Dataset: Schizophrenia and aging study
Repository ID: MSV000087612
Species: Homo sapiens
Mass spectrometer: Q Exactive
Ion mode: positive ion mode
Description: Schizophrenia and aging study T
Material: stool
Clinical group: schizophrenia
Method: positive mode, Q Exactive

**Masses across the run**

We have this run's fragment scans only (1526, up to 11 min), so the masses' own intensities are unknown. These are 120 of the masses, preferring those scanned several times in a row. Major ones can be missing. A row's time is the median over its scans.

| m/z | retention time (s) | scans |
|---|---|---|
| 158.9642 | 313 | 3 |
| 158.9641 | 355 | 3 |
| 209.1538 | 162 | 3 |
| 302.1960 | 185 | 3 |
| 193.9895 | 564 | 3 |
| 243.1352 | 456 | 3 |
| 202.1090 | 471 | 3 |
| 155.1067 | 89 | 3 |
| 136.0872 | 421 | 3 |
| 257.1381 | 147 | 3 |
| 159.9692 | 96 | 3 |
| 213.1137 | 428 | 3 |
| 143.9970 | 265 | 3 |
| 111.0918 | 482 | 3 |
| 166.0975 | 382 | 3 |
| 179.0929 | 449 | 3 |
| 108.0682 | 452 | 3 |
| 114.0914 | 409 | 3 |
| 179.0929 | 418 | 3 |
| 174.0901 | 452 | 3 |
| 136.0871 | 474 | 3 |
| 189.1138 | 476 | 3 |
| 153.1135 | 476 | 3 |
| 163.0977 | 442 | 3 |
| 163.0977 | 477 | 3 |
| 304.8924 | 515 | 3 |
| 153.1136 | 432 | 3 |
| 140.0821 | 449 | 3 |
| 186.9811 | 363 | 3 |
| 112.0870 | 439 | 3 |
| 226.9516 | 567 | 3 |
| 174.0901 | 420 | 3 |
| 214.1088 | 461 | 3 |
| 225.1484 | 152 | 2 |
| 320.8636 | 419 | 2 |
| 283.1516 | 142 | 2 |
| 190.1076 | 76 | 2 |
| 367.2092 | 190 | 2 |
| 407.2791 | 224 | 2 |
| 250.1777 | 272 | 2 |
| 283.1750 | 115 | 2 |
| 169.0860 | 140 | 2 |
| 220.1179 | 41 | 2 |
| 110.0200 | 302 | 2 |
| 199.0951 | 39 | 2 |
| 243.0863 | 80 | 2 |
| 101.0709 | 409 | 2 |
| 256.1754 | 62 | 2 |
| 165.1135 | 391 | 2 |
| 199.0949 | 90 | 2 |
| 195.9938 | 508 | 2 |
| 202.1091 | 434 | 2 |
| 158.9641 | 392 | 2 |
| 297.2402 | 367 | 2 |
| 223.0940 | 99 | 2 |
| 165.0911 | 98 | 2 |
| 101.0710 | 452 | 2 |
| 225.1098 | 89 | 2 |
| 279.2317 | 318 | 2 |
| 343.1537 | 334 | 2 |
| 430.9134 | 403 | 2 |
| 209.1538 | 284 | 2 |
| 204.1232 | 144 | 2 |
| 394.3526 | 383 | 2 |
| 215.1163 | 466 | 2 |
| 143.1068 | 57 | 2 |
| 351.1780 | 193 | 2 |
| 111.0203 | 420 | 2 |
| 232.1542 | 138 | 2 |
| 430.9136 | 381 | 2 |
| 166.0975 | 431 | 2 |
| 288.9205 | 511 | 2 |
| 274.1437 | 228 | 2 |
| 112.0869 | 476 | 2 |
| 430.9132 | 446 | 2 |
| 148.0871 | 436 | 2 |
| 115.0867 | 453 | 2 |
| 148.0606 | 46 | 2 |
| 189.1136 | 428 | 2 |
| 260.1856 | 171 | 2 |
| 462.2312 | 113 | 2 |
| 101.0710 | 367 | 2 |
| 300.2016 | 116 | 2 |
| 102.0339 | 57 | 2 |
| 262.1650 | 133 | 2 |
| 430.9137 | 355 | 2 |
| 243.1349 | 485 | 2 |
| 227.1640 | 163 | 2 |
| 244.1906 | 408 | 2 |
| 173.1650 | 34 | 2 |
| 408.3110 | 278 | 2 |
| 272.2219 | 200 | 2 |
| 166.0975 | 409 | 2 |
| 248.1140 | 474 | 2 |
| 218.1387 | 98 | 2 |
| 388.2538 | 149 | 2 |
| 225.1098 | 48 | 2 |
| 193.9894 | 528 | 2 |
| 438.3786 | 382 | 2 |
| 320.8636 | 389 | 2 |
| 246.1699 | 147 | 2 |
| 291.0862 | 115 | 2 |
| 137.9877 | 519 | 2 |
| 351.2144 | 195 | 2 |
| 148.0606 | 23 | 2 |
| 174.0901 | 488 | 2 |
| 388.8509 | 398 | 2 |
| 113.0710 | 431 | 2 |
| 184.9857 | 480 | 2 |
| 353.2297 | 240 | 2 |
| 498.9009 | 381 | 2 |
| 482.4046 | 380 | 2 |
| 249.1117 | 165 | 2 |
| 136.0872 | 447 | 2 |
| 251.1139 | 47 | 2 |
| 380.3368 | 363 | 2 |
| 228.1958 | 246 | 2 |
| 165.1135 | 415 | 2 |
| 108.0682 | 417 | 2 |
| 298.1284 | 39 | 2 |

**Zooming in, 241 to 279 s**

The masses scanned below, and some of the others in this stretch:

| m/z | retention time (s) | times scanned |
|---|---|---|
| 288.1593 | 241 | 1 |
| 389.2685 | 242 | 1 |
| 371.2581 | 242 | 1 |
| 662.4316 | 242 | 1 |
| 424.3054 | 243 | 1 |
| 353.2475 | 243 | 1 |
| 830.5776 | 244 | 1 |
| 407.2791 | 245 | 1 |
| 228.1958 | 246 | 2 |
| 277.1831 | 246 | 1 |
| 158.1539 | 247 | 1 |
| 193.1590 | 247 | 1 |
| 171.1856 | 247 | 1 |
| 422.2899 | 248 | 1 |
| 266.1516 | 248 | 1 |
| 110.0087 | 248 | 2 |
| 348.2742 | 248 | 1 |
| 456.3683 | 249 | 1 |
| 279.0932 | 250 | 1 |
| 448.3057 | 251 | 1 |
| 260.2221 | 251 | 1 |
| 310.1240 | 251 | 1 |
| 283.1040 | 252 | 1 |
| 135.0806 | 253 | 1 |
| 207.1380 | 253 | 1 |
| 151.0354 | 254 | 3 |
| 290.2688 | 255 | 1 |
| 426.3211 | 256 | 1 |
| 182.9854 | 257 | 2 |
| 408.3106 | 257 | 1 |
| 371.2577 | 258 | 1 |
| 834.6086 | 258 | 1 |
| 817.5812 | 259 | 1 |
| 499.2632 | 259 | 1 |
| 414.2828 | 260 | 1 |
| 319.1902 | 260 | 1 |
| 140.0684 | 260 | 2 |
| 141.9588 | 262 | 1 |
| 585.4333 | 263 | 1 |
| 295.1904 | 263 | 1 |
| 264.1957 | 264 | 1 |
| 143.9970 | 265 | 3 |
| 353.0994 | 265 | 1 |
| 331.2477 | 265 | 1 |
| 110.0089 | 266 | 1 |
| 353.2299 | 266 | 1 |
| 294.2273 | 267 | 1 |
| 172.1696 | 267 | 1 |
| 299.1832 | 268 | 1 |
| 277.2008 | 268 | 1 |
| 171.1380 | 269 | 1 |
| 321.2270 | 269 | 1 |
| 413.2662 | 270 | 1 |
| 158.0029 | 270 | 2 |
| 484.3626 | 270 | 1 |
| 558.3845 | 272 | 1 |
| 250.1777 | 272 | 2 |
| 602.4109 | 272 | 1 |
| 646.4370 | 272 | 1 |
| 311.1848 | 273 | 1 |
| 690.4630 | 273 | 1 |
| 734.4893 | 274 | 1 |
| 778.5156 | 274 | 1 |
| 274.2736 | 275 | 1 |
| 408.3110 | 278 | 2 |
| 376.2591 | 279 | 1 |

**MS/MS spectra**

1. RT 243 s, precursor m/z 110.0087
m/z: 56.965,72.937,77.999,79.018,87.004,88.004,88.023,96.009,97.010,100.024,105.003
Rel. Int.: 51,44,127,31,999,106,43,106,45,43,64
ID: Likely magnesium adduct ion: MgC3H4NO2+. Confidence 0.94.

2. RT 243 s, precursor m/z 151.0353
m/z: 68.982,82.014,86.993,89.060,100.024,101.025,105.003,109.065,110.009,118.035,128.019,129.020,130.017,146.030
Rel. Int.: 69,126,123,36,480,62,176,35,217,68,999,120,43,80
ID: Likely magnesium adduct ion: MgC5H7N2O2+. Confidence 0.79.

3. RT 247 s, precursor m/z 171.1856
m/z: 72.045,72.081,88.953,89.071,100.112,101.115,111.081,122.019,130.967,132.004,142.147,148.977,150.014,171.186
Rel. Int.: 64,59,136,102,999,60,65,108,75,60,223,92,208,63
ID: Ion C10H23N2+, likely [M+H]+ of C10H22N2; structure open. Confidence 0.84.
Peaks: 171.186: C10H23N2+ precursor; 100.112: C6H14N+; 72.081: C4H10N+

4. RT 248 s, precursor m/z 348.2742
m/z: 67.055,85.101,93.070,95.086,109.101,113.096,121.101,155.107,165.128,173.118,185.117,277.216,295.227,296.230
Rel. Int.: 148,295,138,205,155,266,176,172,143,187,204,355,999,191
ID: A weak lead: FA 18:1;O3, C18H34O5, [M+NH4]+. Confidence 0.55.
Peaks: 295.227: C18H31O3+; 277.216: C18H29O2+; 185.117: C10H17O3+; 173.118: C9H17O3+; 165.128: C11H17O+; 155.107: C9H15O2+; 121.101: C9H13+; 113.096: C7H13O+; 109.101: C8H13+; 95.086: C7H11+; 93.070: C7H9+; 85.101: C6H13+; 67.055: C5H7+

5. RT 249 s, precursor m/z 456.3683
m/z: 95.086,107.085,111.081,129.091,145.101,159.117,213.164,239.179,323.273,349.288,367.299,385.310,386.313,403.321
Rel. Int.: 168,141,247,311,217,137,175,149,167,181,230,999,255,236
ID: Ion C26H50NO5+, likely [M+NH4]+ of C26H46O5; structure open. Confidence 0.96. Class: Steroids and steroid derivatives.
Ranked candidates for C26H46O5 [M+NH4]+: 0.07 CC(O)C(O)CCC(C)C1CCC2C3C(O)CC4CC(O)CCC4(C)C3CC(O)C12C; 0.03 CC(CCC(O)CCO)C1CCC2C3C(O)CC4CC(O)CCC4(C)C3CC(O)C12C; 0.90 other
Peaks: 403.321: C26H43O3+; 385.310: C26H41O2+; 367.299: C26H39O+; 323.273: C24H35+; 239.179: C18H23+; 213.164: C16H21+; 159.117: C12H15+; 145.101: C11H13+; 129.091: C7H13O2+; 111.081: C7H11O+; 107.085: C8H11+; 95.086: C7H11+

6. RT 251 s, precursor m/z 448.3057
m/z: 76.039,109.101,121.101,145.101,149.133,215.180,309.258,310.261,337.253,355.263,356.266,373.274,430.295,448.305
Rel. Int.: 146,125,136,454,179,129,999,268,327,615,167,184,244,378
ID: Composition C26H42NO5+; not identified further. Confidence 1.00. Class: Steroids and steroid derivatives.
Peaks: 448.305: C26H42NO5+ precursor; 430.295: C26H40NO4+; 373.274: C24H37O3+; 355.263: C24H35O2+; 337.253: C24H33O+; 309.258: C23H33+; 215.180: C16H23+; 149.133: C11H17+; 145.101: C11H13+; 121.101: C9H13+; 109.101: C8H13+; 76.039: C2H6NO2+

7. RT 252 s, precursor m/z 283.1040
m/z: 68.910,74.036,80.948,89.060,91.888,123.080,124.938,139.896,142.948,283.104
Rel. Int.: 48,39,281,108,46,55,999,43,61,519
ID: Small ions: 123.080 C8H11O+, 89.060 C4H9O2+.

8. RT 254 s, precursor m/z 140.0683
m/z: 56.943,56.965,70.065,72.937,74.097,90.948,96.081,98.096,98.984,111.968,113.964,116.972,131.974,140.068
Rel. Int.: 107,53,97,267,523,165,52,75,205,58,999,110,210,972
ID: Small ions: 70.065 C4H8N+.

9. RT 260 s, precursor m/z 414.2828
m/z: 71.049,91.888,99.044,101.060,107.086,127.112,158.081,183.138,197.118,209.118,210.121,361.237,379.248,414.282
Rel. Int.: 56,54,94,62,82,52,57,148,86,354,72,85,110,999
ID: Ion C20H41NNaO6+, likely [M+Na]+ of C20H41NO6; structure open. Another ion of the same compound would help confirm this. Confidence 0.74.
Peaks: 414.282: C20H41NNaO6+ precursor; 209.118: C12H17O3+; 197.118: C11H17O3+; 183.138: C11H19O2+; 158.081: C7H12NO3+; 127.112: C8H15O+; 107.086: C8H11+; 101.060: C5H9O2+; 99.044: C5H7O2+; 71.049: C4H7O+

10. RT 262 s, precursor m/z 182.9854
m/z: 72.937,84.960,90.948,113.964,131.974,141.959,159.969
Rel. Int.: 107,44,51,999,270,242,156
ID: Reads as inorganic or metal-containing ion. Confidence 0.80.

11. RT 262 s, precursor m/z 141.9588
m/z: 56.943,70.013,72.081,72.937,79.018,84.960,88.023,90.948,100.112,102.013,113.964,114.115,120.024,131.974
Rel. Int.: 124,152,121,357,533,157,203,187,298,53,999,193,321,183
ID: Likely iron adduct ion: FeC3H4NO2+. Confidence 0.97.

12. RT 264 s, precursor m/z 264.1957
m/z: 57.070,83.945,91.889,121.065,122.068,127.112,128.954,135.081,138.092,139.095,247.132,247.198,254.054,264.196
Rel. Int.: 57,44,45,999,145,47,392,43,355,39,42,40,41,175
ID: Best ion formula, uncertain: C16H26NO2+. Another ion of the same compound would help confirm this. Confidence 0.82.
Peaks: 264.196: C16H26NO2+ precursor; 138.092: C8H12NO+; 135.081: C9H11O+; 127.112: C8H15O+; 121.065: C8H9O+; 57.070: C4H9+

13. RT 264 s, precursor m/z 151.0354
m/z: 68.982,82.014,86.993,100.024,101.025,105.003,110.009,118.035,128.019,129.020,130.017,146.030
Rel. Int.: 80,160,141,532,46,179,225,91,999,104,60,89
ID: Likely magnesium adduct ion: MgC5H7N2O2+. Confidence 0.79.

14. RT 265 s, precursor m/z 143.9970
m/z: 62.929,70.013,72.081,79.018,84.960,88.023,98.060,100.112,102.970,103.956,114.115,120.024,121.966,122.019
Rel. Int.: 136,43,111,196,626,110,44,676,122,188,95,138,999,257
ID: Small ions: 79.018 C5H3O+.

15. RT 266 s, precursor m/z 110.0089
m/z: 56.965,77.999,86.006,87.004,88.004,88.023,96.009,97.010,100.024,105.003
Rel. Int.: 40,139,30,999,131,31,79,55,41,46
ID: Likely magnesium adduct ion: MgC3H4NO2+. Confidence 0.94.

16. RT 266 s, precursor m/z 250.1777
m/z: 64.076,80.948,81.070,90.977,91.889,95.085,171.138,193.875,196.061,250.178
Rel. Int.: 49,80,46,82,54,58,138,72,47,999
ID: Composition C13H25NNaO2+; not identified further. Another ion of the same compound would help confirm this.

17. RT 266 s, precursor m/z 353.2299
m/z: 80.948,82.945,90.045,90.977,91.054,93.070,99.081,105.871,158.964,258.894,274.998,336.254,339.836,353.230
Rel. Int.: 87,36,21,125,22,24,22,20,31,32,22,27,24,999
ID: Best ion formula, uncertain: C18H34NaO5+. This scan alone may not settle the call.

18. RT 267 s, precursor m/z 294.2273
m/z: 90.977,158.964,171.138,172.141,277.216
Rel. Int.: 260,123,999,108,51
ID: Composition C14H32NO5+; not identified further. Much of the strong signal is not assigned to this ion.

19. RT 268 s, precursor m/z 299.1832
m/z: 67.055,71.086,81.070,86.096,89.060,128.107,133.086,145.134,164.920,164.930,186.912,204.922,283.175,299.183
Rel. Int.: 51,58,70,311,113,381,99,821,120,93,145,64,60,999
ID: Small ions: 145.134 C7H17N2O+, 133.086 C6H13O3+, 128.107 C7H14NO+, 89.060 C4H9O2+, 86.096 C5H12N+, 81.070 C6H9+, 71.086 C5H11+, 67.055 C5H7+. Possible markers: 86.096 (leucine or isoleucine immonium).

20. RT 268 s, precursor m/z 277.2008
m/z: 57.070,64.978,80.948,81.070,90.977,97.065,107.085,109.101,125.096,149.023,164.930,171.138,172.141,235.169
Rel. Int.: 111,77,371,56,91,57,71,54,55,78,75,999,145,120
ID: Ion C14H29O5+, likely [M+H]+ of C14H28O5; structure open. Confidence 0.94.
Ranked candidates for C14H28O5 [M+H]+: 0.17 2-[2-(2-hydroxyethoxy)ethoxy]ethyl octanoate, CCCCCCCC(=O)OCCOCCOCCO; 0.11 2-[2-(2-hydroxyethoxy)ethoxy]ethyl 2-ethylhexanoate, CCCCC(CC)C(=O)OCCOCCOCCO; 0.07 2-[2-(2-hydroxyethoxy)ethoxy]ethyl 2-propylpentanoate, CCCC(CCC)C(=O)OCCOCCOCCO; 0.65 other
Peaks: 171.138: C10H19O2+; 125.096: C8H13O+; 109.101: C8H13+; 107.085: C8H11+; 97.065: C6H9O+; 81.070: C6H9+; 57.070: C4H9+

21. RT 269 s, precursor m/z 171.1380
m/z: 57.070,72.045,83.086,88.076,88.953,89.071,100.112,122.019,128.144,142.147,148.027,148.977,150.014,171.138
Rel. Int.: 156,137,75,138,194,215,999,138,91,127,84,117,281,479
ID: Ion C10H19O2+, likely [M+H]+ of C10H18O2; structure open. Much of the strong signal is not assigned to this ion.

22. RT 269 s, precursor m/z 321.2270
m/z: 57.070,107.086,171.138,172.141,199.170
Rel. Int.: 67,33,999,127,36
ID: Composition C16H33O6+; not identified further. Confidence 0.98.
Ranked candidates for C16H32O6 [M+H]+: 0.11 2-[2-[2-(2-hydroxyethoxy)ethoxy]ethoxy]ethyl octanoate, CCCCCCCC(=O)OCCOCCOCCOCCO; 0.04 CCCCC(CC)C(=O)OCCOCCOCCOCCO; 0.85 other
Peaks: 171.138: C10H19O2+; 57.070: C4H9+

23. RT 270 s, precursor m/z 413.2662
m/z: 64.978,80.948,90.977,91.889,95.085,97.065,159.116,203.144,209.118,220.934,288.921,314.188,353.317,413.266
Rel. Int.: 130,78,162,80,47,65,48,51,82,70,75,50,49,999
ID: Best ion formula, uncertain: C24H38NaO4+. This scan alone may not settle the call.

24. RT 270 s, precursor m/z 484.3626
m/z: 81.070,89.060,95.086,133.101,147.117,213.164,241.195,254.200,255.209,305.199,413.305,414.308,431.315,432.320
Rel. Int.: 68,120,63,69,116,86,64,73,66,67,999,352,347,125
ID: Ion C27H50NO6+, likely [M+NH4]+ of C27H46O6; structure open. Confidence 0.81. Class: Steroids and steroid derivatives.
Ranked candidates for C27H46O6 [M+NH4]+: 0.10 CC(CCC(O)C(C)C(=O)O)C1CCC2C3C(O)CC4CC(O)CCC4(C)C3CC(O)C12C; 0.09 CC(CCCC(CO)C(=O)O)C1CCC2C3C(O)CC4CC(O)CCC4(C)C3CC(O)C12C; 0.08 CC(CC(O)CC(C)C1CCC2C3C(O)CC4CC(O)CCC4(C)C3CC(O)C12C)C(=O)O; 0.05 COCCOC(=O)CCC(C)C1CCC2C3C(O)CC4CC(O)CCC4(C)C3CC(O)C12C; 0.04 CC(CCCC(C)C1CCC2C3C(O)C(O)C4CC(O)CCC4(C)C3CC(O)C12C)C(=O)O; 0.64 other
Peaks: 431.315: C27H43O4+; 413.305: C27H41O3+; 241.195: C18H25+; 213.164: C16H21+; 147.117: C11H15+; 133.101: C10H13+; 95.086: C7H11+; 81.070: C6H9+

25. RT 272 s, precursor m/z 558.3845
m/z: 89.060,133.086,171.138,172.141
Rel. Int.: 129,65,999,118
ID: Likely CCCCCCCC(=O)OCCOCCOCCOCCOCCOCCOCCOCCOCCO (C26H52O11, [M+NH4]+). Confidence 0.74.
Ranked candidates for C26H52O11 [M+NH4]+: 0.74 CCCCCCCC(=O)OCCOCCOCCOCCOCCOCCOCCOCCOCCO; 0.05 CCCCC(CC)C(=O)OCCOCCOCCOCCOCCOCCOCCOCCOCCO; 0.21 other
Peaks: 171.138: C10H19O2+ (*CCOC(=O)CCCCCCC); 133.086: C6H13O3+ (*CCOCCOCCO); 89.060: C4H9O2+ (*CCOCCO)

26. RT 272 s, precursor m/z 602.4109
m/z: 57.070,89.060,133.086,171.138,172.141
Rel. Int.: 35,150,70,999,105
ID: Tentatively CCCCCCCC(=O)OCCOCCOCCOCCOCCOCCOCCOCCOCCOCCO (C28H56O12, [M+NH4]+). This scan alone may not settle the call. Confidence 0.61.
Ranked candidates for C28H56O12 [M+NH4]+: 0.61 CCCCCCCC(=O)OCCOCCOCCOCCOCCOCCOCCOCCOCCOCCO; 0.03 CCCCC(CC)C(=O)OCCOCCOCCOCCOCCOCCOCCOCCOCCOCCO; 0.36 other
Peaks: 171.138: C10H19O2+; 133.086: C6H13O3+; 89.060: C4H9O2+

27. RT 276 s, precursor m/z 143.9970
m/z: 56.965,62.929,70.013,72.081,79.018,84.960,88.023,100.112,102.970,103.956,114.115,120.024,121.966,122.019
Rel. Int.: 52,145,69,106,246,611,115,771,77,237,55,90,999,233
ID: Small ions: 79.018 C5H3O+.

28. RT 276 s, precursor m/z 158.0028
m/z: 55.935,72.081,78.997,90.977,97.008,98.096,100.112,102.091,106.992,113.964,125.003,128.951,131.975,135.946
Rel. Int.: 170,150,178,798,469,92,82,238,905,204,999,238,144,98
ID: No confident match or formula.

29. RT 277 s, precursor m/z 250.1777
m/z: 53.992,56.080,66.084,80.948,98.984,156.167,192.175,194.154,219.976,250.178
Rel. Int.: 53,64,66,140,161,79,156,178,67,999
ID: Composition C13H25NNaO2+; not identified further. Another ion of the same compound would help confirm this.

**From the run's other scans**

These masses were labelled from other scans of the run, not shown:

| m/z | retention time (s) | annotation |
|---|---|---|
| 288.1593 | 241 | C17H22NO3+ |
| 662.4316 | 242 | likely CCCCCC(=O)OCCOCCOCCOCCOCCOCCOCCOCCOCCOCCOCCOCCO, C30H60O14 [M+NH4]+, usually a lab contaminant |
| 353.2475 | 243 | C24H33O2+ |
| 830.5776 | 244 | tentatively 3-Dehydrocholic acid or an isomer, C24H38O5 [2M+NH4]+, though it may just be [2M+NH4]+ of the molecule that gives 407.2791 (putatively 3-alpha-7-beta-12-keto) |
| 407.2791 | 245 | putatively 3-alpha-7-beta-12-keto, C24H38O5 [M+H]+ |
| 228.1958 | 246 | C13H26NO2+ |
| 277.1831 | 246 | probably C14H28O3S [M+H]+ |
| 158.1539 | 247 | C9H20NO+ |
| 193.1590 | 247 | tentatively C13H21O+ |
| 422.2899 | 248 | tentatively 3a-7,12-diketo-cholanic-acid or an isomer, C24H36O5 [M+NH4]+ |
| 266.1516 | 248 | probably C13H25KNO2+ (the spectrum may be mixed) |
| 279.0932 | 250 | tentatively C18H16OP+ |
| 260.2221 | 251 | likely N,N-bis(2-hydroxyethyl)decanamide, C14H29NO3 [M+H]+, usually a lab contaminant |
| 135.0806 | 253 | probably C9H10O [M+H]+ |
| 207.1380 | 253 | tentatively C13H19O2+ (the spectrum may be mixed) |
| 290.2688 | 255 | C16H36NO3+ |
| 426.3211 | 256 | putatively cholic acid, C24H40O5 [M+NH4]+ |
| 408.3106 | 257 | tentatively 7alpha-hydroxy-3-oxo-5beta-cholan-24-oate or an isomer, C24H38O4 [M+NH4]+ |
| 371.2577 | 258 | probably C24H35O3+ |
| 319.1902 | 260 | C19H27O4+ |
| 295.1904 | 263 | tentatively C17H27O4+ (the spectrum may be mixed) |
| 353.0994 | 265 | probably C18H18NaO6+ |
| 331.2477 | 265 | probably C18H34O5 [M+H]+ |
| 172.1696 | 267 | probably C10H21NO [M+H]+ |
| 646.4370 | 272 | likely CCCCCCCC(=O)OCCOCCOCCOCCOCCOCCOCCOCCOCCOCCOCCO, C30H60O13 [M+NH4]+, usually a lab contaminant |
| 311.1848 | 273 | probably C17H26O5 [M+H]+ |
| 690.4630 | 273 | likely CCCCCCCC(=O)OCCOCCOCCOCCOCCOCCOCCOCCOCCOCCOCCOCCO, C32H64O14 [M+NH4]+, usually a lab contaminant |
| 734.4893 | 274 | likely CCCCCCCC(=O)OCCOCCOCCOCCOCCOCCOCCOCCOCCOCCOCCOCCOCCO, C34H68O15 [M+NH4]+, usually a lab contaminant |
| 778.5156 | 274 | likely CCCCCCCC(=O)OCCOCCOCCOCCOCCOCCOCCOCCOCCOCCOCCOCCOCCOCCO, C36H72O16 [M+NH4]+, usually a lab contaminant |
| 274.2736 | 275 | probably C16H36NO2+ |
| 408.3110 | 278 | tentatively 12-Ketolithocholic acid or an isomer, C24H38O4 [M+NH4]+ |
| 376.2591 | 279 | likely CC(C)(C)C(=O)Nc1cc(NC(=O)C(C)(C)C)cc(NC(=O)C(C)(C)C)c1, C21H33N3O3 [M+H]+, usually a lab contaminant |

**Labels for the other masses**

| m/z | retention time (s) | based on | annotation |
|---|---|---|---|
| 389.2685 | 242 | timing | probably [M+H-H2O]+ of the molecule that gives 407.2791 (putatively 3-alpha-7-beta-12-keto) |
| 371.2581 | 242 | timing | probably [M+H-2H2O]+ of the molecule that gives 407.2791 (putatively 3-alpha-7-beta-12-keto) |
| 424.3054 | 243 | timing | probably [M+NH4]+ of the molecule that gives 407.2791 (putatively 3-alpha-7-beta-12-keto) |
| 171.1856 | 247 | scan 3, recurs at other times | probably C10H22N2 [M+H]+ (perhaps background, or a peak's tail) |
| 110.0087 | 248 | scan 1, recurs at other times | probably a magnesium adduct ion (perhaps background, or a peak's tail) |
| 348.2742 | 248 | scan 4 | tentatively FA 18:1;O3, C18H34O5 [M+NH4]+ |
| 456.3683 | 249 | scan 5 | probably C26H46O5 [M+NH4]+ |
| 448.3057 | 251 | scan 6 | C26H42NO5+ |
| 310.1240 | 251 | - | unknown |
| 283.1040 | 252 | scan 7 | unknown |
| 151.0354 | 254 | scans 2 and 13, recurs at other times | probably a magnesium adduct ion (perhaps background, or a peak's tail) |
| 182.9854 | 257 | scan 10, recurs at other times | probably an inorganic or metal-containing ion (perhaps background, or a peak's tail) |
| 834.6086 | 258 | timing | probably [2M+NH4]+ of the molecule that gives 426.3211 (putatively cholic acid) |
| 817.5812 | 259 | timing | probably [2M+H]+ of the molecule that gives 426.3211 (putatively cholic acid) |
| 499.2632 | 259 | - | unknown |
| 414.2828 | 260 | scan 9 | probably C20H41NO6 [M+Na]+ |
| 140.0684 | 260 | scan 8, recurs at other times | unknown (perhaps background, or a peak's tail) |
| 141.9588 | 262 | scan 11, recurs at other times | probably an iron adduct ion (perhaps background, or a peak's tail) |
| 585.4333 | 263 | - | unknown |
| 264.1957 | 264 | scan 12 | tentatively C16H26NO2+ |
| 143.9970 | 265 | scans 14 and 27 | unknown |
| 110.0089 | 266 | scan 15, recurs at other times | probably a magnesium adduct ion (perhaps background, or a peak's tail) |
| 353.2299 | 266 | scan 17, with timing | probably [M+Na]+ of the molecule that gives 331.2477 (C18H34O5) |
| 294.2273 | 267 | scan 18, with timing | probably [M+NH4]+ of the molecule that gives 277.2008 (C14H28O5) |
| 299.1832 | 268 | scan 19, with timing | probably [M+Na]+ of the molecule that gives 277.2008 (C14H28O5) |
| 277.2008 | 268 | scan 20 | probably C14H28O5 [M+H]+ |
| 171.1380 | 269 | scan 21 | probably C10H18O2 [M+H]+ (the spectrum may be mixed) |
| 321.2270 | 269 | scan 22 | C16H33O6+ |
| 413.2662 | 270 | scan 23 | tentatively C24H38NaO4+ |
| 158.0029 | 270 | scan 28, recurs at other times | unknown (perhaps background, or a peak's tail) |
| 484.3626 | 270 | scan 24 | probably C27H46O6 [M+NH4]+ |
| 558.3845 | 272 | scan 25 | likely CCCCCCCC(=O)OCCOCCOCCOCCOCCOCCOCCOCCOCCO, C26H52O11 [M+NH4]+, usually a lab contaminant |
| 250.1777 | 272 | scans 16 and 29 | probably C13H25NNaO2+ |
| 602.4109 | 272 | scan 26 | tentatively CCCCCCCC(=O)OCCOCCOCCOCCOCCOCCOCCOCCOCCOCCO, C28H56O12 [M+NH4]+, usually a lab contaminant |

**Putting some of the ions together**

- At 245 s, 4 masses probably come from one molecule, putatively 3-alpha-7-beta-12-keto (C24H38O5): 407.2791 [M+H]+, 424.3054 [M+NH4]+, 389.2685 [M+H-H2O]+ and 371.2581 [M+H-2H2O]+.
- At 256 s, 3 masses probably come from one molecule, putatively cholic acid (C24H40O5): 426.3211 [M+NH4]+, 817.5812 [2M+H]+ and 834.6086 [2M+NH4]+.
- At 265 s, 2 masses probably come from one molecule, C18H34O5: 331.2477 [M+H]+ and 353.2299 [M+Na]+.
- At 268 s, 3 masses probably come from one molecule, C14H28O5: 277.2008 [M+H]+, 299.1832 [M+Na]+ and 294.2273 [M+NH4]+.